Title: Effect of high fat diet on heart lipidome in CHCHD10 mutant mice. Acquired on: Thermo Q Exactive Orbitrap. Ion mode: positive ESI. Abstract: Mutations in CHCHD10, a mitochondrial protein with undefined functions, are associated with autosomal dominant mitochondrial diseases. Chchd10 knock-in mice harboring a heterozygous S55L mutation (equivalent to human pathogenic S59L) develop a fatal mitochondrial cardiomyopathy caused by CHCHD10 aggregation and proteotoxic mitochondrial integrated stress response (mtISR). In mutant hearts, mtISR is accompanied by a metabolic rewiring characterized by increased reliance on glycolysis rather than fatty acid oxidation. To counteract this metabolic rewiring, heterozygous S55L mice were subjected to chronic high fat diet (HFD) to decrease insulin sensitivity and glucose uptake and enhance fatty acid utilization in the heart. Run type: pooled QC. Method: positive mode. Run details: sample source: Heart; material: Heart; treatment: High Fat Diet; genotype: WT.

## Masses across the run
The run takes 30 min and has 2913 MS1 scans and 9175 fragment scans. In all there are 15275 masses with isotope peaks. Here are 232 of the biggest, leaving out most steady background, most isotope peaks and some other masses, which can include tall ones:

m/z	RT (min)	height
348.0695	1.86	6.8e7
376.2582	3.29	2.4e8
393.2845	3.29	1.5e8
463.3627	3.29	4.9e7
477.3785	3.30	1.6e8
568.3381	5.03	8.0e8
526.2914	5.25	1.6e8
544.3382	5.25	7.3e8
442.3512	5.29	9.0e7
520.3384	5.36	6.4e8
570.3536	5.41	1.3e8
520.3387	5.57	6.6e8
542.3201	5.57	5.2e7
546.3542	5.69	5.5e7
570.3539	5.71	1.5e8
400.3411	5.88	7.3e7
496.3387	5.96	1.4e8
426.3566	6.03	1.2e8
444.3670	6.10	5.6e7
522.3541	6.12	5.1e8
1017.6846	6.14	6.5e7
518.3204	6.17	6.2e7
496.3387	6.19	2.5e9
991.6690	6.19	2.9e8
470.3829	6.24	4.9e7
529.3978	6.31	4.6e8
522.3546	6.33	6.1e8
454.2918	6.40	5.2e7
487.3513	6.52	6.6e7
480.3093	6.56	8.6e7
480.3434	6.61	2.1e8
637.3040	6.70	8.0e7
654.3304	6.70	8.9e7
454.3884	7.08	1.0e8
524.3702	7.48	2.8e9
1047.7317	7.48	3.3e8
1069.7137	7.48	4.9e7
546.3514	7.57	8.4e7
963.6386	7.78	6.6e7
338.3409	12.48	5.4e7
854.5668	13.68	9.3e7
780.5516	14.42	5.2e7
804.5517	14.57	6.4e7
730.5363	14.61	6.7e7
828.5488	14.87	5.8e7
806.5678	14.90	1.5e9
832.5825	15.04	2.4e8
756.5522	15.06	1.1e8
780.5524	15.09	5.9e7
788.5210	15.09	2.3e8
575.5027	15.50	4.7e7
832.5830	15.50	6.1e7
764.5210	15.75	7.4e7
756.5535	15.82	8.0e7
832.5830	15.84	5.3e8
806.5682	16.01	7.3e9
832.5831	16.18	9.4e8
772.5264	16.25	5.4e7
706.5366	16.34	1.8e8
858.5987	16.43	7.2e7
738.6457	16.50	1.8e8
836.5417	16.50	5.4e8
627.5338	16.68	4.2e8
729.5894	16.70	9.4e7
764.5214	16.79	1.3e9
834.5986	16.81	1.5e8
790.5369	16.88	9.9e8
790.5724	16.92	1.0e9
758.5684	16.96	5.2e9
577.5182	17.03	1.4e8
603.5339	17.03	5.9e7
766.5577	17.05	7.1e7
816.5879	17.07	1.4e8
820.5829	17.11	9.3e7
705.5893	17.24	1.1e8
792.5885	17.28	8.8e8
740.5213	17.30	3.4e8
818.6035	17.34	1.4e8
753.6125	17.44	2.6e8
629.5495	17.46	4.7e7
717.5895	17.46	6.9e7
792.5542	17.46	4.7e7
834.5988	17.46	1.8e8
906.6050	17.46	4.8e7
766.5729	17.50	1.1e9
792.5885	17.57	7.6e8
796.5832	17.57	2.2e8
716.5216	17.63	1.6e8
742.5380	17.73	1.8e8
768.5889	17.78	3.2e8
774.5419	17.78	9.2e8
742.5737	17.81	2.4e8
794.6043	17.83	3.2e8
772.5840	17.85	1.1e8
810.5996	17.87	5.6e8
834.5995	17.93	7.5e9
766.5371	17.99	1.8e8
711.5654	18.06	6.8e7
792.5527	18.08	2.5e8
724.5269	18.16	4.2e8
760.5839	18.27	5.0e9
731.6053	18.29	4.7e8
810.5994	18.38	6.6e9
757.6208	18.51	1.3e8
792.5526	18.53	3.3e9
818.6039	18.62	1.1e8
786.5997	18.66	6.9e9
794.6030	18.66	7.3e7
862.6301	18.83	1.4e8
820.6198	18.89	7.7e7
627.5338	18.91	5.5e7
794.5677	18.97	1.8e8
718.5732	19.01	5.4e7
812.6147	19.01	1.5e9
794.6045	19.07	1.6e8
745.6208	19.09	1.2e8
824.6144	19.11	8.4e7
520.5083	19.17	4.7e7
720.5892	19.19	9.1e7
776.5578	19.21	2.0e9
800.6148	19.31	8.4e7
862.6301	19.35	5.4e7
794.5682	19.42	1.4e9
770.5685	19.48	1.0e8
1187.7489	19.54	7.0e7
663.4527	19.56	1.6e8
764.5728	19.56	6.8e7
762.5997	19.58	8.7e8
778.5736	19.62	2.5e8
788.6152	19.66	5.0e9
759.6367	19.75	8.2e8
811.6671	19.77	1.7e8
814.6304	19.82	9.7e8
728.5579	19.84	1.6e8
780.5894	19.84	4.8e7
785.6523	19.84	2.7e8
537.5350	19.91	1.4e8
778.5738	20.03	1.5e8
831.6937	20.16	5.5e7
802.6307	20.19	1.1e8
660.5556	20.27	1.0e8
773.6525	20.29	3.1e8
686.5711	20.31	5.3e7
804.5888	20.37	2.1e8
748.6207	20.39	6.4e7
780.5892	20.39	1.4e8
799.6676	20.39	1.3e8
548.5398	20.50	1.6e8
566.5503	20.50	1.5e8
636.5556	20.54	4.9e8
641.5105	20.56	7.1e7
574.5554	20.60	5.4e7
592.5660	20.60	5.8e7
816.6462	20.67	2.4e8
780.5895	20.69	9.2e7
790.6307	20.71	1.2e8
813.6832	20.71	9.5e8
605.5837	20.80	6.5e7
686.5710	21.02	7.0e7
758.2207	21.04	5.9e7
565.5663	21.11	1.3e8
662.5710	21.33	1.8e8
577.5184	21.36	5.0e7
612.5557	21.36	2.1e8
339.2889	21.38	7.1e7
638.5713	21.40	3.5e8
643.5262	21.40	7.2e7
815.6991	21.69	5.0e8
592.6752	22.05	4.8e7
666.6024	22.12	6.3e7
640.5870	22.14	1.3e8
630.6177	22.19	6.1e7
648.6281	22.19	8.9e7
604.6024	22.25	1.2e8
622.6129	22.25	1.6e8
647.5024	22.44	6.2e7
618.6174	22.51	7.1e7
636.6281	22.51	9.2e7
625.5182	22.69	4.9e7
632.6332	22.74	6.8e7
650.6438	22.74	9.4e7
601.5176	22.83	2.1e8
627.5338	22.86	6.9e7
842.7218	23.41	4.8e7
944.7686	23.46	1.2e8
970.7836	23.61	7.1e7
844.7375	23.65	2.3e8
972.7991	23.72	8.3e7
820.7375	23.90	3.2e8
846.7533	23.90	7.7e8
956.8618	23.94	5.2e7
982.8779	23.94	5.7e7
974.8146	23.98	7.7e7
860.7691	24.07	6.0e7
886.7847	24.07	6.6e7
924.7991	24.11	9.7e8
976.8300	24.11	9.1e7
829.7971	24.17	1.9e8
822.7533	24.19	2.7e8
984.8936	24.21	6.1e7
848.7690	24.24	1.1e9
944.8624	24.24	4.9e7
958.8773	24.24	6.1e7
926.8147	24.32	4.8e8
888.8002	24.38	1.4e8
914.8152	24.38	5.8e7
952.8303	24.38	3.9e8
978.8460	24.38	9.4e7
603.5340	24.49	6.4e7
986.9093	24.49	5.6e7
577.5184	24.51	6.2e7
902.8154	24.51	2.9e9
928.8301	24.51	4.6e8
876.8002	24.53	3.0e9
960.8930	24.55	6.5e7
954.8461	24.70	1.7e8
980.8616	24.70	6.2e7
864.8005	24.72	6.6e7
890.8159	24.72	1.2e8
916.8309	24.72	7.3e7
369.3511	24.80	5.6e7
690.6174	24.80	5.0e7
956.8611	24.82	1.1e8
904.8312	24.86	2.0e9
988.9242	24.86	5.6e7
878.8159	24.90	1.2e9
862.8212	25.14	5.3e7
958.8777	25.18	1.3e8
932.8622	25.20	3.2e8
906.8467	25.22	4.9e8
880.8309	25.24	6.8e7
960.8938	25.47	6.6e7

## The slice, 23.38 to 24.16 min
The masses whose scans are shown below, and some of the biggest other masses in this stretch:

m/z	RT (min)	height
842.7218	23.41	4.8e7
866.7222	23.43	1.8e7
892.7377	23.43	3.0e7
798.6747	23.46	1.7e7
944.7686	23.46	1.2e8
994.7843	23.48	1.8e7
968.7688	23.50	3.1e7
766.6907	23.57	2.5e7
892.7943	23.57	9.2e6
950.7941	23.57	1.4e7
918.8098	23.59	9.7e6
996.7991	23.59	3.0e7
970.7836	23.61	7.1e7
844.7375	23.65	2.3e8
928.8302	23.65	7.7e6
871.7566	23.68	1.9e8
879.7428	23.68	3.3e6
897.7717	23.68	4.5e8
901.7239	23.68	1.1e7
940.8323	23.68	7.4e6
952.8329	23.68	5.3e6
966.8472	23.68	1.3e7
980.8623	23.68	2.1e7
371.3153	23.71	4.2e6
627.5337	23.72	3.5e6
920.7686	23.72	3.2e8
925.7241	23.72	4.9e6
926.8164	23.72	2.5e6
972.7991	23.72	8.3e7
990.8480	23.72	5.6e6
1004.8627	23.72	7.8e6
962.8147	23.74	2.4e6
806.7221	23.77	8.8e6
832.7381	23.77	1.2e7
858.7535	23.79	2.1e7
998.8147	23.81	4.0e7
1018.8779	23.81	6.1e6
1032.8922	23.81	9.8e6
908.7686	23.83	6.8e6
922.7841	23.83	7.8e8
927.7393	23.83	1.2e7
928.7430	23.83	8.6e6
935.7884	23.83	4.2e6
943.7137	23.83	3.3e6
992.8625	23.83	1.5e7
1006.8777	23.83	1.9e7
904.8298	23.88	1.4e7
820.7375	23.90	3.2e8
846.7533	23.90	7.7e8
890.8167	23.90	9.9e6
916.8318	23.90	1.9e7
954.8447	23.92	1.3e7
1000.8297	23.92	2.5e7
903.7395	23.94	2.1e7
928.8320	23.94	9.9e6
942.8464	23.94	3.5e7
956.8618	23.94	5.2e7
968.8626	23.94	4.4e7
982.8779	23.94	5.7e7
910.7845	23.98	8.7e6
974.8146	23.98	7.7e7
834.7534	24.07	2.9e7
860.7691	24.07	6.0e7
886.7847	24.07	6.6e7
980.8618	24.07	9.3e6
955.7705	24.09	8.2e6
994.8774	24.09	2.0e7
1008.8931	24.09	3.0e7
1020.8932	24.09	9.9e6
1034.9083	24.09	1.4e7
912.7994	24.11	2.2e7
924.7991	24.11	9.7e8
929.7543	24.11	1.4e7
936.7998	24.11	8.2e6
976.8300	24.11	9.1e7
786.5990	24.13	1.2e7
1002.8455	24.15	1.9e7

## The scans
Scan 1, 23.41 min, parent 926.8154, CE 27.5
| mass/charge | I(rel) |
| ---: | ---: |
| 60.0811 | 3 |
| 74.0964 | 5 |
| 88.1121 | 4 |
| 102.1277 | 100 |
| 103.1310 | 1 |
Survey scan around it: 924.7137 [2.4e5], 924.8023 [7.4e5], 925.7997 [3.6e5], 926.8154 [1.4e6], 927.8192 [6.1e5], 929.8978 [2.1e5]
Tentative composition C59H108NO6+.

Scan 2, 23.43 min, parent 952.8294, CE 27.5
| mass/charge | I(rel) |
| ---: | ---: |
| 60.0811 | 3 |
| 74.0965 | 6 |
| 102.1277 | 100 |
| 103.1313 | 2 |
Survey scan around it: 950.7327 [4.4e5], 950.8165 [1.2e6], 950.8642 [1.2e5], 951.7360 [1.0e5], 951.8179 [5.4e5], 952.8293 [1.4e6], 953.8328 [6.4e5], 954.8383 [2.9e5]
Tentative composition C61H110NO6+.

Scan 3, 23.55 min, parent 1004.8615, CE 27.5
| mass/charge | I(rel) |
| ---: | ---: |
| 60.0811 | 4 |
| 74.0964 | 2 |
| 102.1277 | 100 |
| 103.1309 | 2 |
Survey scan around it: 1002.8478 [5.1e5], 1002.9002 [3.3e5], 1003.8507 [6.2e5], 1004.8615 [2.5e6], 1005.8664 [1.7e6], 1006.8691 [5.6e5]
Tentative composition C65H114NO6+.
Assigned peaks: 102.1277 C6H16N+

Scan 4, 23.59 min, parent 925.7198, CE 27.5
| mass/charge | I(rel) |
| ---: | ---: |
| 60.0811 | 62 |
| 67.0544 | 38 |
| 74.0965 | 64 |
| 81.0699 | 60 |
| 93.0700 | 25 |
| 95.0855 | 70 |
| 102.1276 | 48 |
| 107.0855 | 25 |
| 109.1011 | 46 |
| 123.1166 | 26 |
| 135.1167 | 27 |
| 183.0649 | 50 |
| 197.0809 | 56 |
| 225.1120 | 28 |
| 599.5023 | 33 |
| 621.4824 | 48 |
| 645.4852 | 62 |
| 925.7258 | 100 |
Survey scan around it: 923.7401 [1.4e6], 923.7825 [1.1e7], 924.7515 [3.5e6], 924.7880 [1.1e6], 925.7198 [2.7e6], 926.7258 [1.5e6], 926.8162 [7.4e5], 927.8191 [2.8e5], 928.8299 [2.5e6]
Tentative composition C59H98NaO6+.
Assigned peaks: 67.0544 C5H7+ | 81.0699 C6H9+ | 93.0700 C7H9+ | 95.0855 C7H11+ | 107.0855 C8H11+ | 109.1011 C8H13+ | 123.1166 C9H15+ | 135.1167 C10H15+ | 183.0649 C9H11O4+ | 197.0809 C10H13O4+ | 225.1120 C12H17O4+ | 621.4824 C39H66NaO4+ | 925.7258 C59H98NaO6+ precursor

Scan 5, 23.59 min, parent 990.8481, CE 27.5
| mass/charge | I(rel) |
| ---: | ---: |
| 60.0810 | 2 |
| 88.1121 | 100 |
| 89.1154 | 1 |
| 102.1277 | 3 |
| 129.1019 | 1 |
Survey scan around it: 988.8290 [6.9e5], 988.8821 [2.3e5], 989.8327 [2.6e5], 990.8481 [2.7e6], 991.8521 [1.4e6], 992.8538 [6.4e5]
Tentative composition C64H112NO6+. The call may need more than this one scan.

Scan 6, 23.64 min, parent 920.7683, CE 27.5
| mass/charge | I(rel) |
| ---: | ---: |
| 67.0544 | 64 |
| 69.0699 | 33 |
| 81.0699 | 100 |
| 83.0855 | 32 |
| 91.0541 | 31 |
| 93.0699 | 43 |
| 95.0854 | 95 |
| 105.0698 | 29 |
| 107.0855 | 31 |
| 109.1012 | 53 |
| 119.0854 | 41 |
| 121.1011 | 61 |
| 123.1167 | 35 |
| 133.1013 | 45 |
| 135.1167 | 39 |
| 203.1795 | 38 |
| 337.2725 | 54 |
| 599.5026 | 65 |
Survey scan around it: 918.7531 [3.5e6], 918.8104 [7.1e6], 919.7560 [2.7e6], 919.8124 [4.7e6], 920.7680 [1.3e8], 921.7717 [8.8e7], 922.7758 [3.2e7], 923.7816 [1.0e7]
triacylglycerol; TG 56:8; C59H98O6; [M+NH4]+.
Assigned peaks: 67.0544 C5H7+ | 69.0699 C5H9+ | 81.0699 C6H9+ | 83.0855 C6H11+ | 91.0541 C7H7+ | 93.0699 C7H9+ | 95.0854 C7H11+ | 105.0698 C8H9+ | 107.0855 C8H11+ | 109.1012 C8H13+ | 119.0854 C9H11+ | 121.1011 C9H13+ | 123.1167 C9H15+ | 133.1013 C10H13+ | 135.1167 C10H15+ | 203.1795 C15H23+ | 337.2725 C21H37O3+ | 599.5026 C39H67O4+

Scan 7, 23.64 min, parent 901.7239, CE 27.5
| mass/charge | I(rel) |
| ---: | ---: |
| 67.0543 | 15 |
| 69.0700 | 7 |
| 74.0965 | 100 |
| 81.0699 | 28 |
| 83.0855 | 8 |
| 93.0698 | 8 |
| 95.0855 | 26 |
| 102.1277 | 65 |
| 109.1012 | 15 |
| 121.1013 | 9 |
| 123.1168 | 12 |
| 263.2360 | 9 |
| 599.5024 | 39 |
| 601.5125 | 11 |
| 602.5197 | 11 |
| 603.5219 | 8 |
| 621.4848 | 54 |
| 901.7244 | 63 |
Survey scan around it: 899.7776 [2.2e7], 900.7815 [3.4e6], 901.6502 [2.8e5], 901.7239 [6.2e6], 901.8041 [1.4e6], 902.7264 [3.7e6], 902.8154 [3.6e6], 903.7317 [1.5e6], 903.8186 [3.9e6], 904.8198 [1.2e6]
Tentative composition C57H98NaO6+.
Assigned peaks: 67.0543 C5H7+ | 69.0700 C5H9+ | 81.0699 C6H9+ | 83.0855 C6H11+ | 93.0698 C7H9+ | 95.0855 C7H11+ | 109.1012 C8H13+ | 121.1013 C9H13+ | 123.1168 C9H15+ | 263.2360 C18H31O+ | 901.7244 C57H98NaO6+ precursor

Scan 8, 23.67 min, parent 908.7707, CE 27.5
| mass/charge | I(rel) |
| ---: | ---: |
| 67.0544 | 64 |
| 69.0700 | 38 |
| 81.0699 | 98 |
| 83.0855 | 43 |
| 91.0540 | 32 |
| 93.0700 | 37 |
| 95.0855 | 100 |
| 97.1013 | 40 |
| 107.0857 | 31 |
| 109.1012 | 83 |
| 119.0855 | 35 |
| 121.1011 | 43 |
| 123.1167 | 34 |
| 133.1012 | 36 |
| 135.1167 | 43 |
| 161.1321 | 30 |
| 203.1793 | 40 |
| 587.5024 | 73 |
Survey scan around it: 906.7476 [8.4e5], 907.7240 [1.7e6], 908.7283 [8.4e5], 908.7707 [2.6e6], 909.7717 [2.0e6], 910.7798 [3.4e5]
Composition C58H102NO6+; not identified further. Likely class: Glycerolipids.
Assigned peaks: 67.0544 C5H7+ | 69.0700 C5H9+ | 81.0699 C6H9+ | 83.0855 C6H11+ | 91.0540 C7H7+ | 93.0700 C7H9+ | 95.0855 C7H11+ | 97.1013 C7H13+ | 107.0857 C8H11+ | 109.1012 C8H13+ | 119.0855 C9H11+ | 121.1011 C9H13+ | 123.1167 C9H15+ | 133.1012 C10H13+ | 135.1167 C10H15+ | 161.1321 C12H17+ | 203.1793 C15H23+ | 587.5024 C38H67O4+

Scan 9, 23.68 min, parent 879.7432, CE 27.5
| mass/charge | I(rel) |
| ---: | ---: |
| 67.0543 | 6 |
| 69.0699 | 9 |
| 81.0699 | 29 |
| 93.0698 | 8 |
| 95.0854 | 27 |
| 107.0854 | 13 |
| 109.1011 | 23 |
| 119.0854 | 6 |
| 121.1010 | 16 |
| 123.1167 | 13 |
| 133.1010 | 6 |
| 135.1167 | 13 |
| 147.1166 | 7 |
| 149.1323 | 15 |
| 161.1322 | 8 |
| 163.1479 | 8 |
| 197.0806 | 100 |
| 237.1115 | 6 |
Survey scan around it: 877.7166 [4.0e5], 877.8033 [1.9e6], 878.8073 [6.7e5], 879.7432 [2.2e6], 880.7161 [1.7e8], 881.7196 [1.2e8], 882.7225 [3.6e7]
Tentative composition C57H99O6+. Another ion of the same compound would help confirm this.
Assigned peaks: 67.0543 C5H7+ | 69.0699 C5H9+ | 81.0699 C6H9+ | 93.0698 C7H9+ | 95.0854 C7H11+ | 107.0854 C8H11+ | 109.1011 C8H13+ | 119.0854 C9H11+ | 121.1010 C9H13+ | 123.1167 C9H15+ | 133.1010 C10H13+ | 135.1167 C10H15+ | 147.1166 C11H15+ | 149.1323 C11H17+ | 161.1322 C12H17+ | 163.1479 C12H19+ | 197.0806 C10H13O4+ | 237.1115 C13H17O4+

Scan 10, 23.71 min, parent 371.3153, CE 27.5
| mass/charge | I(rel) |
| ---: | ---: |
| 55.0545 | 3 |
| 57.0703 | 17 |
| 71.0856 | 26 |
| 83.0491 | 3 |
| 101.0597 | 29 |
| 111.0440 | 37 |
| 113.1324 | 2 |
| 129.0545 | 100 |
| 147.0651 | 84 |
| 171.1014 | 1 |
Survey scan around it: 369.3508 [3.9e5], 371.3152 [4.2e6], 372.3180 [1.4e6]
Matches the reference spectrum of Di(2-ethylhexyl) adipate. Formula C22H42O4, ion [M+H]+, structure CCCCC(CC)COC(=O)CCCCC(=O)OCC(CC)CCCC. Belongs to Fatty Acyls.
Assigned peaks: 55.0545 C4H7+ | 57.0703 C4H9+ | 71.0856 C5H11+ | 101.0597 C5H9O2+ | 111.0440 C6H7O2+ | 129.0545 C6H9O3+ | 147.0651 C6H11O4+

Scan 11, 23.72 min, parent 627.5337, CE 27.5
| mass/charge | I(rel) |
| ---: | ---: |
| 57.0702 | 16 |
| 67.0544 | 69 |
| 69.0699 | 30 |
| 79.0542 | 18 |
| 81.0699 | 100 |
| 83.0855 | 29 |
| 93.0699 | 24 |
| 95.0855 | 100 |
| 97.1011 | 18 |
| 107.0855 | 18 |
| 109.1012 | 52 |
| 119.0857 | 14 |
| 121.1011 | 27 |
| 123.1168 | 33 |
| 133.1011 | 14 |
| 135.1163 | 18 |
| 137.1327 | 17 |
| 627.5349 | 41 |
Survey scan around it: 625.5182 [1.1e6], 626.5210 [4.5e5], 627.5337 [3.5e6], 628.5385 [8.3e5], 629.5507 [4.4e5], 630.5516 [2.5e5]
Tentative composition C41H71O4+. Likely class: Glycerolipids.
Assigned peaks: 57.0702 C4H9+ | 67.0544 C5H7+ | 69.0699 C5H9+ | 79.0542 C6H7+ | 81.0699 C6H9+ | 83.0855 C6H11+ | 93.0699 C7H9+ | 95.0855 C7H11+ | 97.1011 C7H13+ | 107.0855 C8H11+ | 109.1012 C8H13+ | 119.0857 C9H11+ | 121.1011 C9H13+ | 123.1168 C9H15+ | 133.1011 C10H13+ | 135.1163 C10H15+ | 137.1327 C10H17+ | 627.5349 C41H71O4+ precursor

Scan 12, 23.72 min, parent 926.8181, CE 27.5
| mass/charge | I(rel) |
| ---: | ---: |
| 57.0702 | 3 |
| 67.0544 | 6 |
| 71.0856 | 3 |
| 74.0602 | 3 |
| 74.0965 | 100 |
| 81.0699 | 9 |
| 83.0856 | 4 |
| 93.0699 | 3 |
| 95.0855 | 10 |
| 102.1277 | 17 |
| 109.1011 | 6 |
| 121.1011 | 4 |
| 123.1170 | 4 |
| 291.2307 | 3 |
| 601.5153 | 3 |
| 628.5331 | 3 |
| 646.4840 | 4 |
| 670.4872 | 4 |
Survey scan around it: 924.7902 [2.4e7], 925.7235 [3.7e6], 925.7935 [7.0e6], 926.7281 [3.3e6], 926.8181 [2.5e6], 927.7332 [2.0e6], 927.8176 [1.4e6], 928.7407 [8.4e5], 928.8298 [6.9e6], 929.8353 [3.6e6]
Composition C59H108NO6+; not identified further. A better scan would help confirm this. The spectrum may be mixed.
Assigned peaks: 67.0544 C5H7+ | 81.0699 C6H9+ | 83.0856 C6H11+ | 95.0855 C7H11+ | 109.1011 C8H13+ | 121.1011 C9H13+

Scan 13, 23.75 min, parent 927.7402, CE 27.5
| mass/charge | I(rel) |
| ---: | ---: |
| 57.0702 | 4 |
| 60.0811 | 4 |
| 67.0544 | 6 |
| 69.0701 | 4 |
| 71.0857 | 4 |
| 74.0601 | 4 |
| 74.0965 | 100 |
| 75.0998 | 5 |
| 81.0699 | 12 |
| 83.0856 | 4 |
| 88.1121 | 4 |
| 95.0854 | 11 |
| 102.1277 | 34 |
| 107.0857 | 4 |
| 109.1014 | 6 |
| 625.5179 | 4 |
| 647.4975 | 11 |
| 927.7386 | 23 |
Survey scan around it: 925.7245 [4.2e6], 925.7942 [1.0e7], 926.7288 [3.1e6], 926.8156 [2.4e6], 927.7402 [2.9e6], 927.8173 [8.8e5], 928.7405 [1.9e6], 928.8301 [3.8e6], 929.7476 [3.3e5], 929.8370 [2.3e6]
Tentative composition C59H100NaO6+. Much of the strong signal is not assigned to this ion.

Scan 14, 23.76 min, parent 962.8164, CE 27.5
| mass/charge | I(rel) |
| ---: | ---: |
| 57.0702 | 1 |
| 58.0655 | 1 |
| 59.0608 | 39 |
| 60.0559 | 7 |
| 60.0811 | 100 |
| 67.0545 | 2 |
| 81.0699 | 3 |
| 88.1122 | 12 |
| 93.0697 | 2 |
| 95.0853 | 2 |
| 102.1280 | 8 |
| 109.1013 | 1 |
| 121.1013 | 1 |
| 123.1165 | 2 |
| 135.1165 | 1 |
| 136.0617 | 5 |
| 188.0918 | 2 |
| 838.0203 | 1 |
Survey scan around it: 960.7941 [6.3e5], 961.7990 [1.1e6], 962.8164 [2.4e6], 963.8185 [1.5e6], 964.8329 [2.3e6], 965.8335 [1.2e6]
Tentative composition C62H108NO6+.

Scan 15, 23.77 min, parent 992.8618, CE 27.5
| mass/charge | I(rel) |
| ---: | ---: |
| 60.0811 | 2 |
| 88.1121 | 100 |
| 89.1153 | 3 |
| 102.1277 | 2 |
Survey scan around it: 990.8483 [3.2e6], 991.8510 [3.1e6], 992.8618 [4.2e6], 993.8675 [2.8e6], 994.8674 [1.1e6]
Tentative composition C64H114NO6+.

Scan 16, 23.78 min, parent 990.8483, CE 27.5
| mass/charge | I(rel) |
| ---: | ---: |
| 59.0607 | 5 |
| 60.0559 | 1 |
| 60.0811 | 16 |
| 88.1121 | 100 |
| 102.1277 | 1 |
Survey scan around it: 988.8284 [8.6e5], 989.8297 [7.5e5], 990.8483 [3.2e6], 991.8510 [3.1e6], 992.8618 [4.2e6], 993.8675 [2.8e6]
Fragments with one fitting formula: 88.1121 C5H14N+, 60.0811 C3H10N+.

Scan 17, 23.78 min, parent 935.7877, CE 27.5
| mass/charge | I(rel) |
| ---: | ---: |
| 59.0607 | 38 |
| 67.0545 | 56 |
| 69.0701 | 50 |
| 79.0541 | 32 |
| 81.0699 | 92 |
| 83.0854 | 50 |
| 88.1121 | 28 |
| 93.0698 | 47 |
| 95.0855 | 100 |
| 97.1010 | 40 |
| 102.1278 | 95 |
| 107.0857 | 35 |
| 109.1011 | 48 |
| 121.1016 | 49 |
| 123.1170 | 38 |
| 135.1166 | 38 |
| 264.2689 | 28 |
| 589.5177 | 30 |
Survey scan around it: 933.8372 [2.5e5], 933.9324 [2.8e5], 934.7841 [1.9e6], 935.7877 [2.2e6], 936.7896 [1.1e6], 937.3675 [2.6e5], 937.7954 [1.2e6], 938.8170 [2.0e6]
Tentative composition C60H104NO6+. The selected precursor is its M+1 isotope peak.

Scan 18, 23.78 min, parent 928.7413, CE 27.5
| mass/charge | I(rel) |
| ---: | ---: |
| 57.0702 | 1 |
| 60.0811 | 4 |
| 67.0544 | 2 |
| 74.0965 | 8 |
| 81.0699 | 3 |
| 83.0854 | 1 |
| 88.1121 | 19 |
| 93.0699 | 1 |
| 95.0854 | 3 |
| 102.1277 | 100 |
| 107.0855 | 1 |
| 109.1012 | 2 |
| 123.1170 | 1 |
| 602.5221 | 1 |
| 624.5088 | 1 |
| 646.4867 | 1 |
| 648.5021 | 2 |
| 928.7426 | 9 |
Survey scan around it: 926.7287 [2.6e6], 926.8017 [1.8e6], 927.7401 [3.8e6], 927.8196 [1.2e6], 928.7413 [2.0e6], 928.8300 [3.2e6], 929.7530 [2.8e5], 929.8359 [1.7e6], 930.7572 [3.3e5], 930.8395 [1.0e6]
Fragments with one fitting formula: 102.1277 C6H16N+, 88.1121 C5H14N+, 74.0965 C4H12N+. The spectrum may be mixed.

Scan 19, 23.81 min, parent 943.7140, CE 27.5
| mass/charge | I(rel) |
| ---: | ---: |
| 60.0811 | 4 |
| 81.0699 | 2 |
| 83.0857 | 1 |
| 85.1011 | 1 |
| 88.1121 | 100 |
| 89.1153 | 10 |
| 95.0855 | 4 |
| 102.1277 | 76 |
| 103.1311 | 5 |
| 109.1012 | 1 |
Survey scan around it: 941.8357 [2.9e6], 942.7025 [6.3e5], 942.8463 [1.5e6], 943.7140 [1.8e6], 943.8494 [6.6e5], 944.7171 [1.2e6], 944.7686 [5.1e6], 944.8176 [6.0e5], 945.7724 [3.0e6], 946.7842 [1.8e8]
Appears at about the same time as scan 13, and together they fit one molecule, C59H100O6, as [M+Na]+ there and [M+K]+ here. The ion is then C59H100KO6+.

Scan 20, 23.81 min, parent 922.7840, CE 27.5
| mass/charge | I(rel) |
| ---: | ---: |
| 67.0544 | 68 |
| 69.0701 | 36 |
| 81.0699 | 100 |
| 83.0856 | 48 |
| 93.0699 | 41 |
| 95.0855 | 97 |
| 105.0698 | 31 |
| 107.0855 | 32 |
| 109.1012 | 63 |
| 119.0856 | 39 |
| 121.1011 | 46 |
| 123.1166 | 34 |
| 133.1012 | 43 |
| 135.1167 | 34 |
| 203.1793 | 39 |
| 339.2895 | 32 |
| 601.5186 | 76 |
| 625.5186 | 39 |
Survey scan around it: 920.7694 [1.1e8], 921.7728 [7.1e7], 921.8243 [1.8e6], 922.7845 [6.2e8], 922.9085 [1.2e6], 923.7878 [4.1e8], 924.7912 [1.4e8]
Appears at about the same time as scan 13, and the two masses fit one molecule, C59H100O6, as [M+Na]+ there and [M+NH4]+ here. [M+NH4]+ of TG 56:7, C59H100O6 (rule-based lipid annotation).
Assigned peaks: 67.0544 C5H7+ | 69.0701 C5H9+ | 81.0699 C6H9+ | 83.0856 C6H11+ | 93.0699 C7H9+ | 95.0855 C7H11+ | 105.0698 C8H9+ | 107.0855 C8H11+ | 109.1012 C8H13+ | 119.0856 C9H11+ | 121.1011 C9H13+ | 123.1166 C9H15+ | 133.1012 C10H13+ | 135.1167 C10H15+ | 203.1793 C15H23+ | 339.2895 C21H39O3+ | 601.5186 C39H69O4+ | 625.5186 C41H69O4+

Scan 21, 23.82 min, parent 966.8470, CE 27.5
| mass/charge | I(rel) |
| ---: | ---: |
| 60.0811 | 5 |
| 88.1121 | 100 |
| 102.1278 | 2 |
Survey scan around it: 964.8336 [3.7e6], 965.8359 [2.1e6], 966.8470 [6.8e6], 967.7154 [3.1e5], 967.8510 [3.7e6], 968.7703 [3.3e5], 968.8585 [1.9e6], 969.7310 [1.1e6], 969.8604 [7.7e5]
Tentative composition C62H112NO6+. A better scan would help confirm this.

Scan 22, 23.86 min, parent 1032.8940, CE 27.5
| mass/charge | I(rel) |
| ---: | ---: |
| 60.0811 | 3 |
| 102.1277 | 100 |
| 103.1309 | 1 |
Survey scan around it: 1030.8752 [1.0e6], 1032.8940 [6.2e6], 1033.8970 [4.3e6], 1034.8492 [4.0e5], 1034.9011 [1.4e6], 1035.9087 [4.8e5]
Tentative composition C67H118NO6+.

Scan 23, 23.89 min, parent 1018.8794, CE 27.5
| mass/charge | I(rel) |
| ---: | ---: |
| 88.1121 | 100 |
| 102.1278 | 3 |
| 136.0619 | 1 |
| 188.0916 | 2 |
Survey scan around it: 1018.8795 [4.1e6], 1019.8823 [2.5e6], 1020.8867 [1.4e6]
Tentative composition C66H116NO6+.

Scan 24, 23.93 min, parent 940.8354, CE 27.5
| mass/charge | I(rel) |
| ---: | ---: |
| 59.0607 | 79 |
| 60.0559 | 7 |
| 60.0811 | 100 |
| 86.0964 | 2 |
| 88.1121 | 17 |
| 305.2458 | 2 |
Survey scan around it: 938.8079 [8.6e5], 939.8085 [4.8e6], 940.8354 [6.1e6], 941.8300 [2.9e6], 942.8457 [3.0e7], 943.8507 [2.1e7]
Tentative composition C60H110NO6+.

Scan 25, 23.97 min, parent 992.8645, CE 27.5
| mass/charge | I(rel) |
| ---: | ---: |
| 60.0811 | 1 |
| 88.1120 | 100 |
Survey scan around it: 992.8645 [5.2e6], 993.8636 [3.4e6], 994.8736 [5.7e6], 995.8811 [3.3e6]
Tentative composition C64H114NO6+.

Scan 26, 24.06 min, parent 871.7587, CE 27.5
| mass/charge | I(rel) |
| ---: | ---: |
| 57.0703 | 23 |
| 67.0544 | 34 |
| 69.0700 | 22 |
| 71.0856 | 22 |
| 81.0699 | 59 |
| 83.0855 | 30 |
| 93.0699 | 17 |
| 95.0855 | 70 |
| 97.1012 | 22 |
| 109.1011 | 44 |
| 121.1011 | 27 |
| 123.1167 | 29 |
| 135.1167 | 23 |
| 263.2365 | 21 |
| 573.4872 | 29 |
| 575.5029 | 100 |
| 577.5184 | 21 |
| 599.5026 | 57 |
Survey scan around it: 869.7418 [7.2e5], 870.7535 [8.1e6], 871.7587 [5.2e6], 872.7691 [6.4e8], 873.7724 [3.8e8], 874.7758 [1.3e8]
Tentative composition C55H100NO6+.

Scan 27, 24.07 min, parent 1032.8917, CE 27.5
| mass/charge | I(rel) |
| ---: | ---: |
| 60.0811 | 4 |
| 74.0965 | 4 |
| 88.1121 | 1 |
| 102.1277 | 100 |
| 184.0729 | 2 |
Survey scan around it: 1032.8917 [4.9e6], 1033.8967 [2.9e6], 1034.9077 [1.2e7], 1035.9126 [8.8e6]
Tentative composition C67H118NO6+. Likely class: Glycerolipids.

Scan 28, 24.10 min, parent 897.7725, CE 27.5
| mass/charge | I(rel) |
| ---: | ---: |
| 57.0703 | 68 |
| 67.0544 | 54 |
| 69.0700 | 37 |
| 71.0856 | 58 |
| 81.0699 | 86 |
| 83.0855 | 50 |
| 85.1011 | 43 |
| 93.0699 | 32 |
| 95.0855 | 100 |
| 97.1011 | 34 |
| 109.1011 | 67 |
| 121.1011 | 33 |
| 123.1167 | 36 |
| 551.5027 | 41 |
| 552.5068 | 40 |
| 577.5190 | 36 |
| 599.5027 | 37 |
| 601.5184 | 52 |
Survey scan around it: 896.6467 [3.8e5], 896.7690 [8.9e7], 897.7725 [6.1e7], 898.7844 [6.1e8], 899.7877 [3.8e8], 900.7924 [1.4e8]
Tentative composition C57H102NO6+.

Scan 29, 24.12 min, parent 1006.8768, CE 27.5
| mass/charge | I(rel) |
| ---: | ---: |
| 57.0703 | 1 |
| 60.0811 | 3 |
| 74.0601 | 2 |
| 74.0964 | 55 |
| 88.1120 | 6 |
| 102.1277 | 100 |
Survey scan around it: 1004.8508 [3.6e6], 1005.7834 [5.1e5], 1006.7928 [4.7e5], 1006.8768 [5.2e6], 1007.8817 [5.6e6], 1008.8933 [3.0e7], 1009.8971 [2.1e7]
Tentative composition C65H116NO6+.

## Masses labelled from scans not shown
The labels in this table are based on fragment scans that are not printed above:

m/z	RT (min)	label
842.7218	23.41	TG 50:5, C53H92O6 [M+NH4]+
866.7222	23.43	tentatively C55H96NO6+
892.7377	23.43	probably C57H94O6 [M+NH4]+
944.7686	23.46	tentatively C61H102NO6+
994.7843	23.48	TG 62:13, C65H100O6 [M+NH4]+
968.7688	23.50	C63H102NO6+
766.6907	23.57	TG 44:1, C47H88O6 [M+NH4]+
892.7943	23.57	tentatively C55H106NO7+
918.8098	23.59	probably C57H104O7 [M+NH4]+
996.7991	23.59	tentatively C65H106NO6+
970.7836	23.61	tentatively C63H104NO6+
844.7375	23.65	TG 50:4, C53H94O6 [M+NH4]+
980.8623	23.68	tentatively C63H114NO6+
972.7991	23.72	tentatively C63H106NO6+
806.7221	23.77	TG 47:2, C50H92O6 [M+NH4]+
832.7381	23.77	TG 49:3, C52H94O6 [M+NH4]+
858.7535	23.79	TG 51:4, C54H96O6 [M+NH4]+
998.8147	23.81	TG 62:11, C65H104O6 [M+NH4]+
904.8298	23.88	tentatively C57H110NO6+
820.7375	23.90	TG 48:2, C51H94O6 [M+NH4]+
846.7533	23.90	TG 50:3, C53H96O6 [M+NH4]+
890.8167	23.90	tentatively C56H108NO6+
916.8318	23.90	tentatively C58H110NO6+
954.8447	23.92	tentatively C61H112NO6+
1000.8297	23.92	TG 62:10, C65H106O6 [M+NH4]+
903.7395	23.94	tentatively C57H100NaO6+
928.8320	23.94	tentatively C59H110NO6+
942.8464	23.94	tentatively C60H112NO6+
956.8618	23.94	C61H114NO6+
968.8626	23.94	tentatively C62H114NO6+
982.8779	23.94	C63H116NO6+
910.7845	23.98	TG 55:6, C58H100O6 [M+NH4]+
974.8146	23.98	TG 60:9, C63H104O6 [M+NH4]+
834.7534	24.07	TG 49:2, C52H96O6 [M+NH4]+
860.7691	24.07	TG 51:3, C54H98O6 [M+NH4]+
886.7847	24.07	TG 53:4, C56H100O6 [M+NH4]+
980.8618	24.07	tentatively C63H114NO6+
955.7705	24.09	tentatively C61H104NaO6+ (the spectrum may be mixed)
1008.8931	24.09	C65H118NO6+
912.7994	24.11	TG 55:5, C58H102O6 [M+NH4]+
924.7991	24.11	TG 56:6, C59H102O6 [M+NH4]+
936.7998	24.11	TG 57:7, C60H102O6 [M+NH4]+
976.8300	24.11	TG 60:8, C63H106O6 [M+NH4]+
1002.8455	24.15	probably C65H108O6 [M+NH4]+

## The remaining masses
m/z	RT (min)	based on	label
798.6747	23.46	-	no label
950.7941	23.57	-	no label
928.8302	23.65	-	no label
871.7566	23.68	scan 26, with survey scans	probably an isotope peak of 870.7531
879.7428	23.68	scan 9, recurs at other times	tentatively C57H99O6+ (perhaps background, or a peak's tail)
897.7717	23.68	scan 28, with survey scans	probably an isotope peak of 896.7686
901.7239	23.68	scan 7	tentatively C57H98NaO6+
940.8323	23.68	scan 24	tentatively C60H110NO6+
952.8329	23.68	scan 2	tentatively C61H110NO6+
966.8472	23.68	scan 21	tentatively C62H112NO6+
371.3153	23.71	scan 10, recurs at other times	putatively Di(2-ethylhexyl) adipate, C22H42O4 [M+H]+, usually a lab contaminant (perhaps background, or a peak's tail)
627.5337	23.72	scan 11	tentatively C41H71O4+
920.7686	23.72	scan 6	TG 56:8, C59H98O6 [M+NH4]+
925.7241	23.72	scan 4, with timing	probably [M+Na]+ of the molecule that gives 920.7686 (TG 56:8)
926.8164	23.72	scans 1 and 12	tentatively C59H108NO6+
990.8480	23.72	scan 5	tentatively C64H112NO6+
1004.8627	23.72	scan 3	tentatively C65H114NO6+
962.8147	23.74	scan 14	tentatively C62H108NO6+
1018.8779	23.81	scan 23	tentatively C66H116NO6+
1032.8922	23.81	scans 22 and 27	tentatively C67H118NO6+
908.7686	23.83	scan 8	C58H102NO6+
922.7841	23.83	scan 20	TG 56:7, C59H100O6 [M+NH4]+
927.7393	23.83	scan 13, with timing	probably [M+Na]+ of the molecule that gives 922.7841 (TG 56:7)
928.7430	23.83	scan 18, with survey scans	probably an isotope peak of 927.7393
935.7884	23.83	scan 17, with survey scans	probably an isotope peak of 934.7850
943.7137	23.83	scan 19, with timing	probably [M+K]+ of the molecule that gives 922.7841 (TG 56:7)
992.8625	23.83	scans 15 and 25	tentatively C64H114NO6+
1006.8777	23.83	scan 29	tentatively C65H116NO6+
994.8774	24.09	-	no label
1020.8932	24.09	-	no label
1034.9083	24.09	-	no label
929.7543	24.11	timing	probably [M+Na]+ of the molecule that gives 924.7991 (TG 56:6)
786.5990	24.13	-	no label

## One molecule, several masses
- At 23.72 min, 2 masses probably come from one molecule, TG 56:8 (C59H98O6): 920.7686 [M+NH4]+ and 925.7241 [M+Na]+.
- At 23.83 min, 3 masses probably come from one molecule, TG 56:7 (C59H100O6): 922.7841 [M+NH4]+, 927.7393 [M+Na]+ and 943.7137 [M+K]+.
- At 24.11 min, 2 masses probably come from one molecule, TG 56:6 (C59H102O6): 924.7991 [M+NH4]+ and 929.7543 [M+Na]+.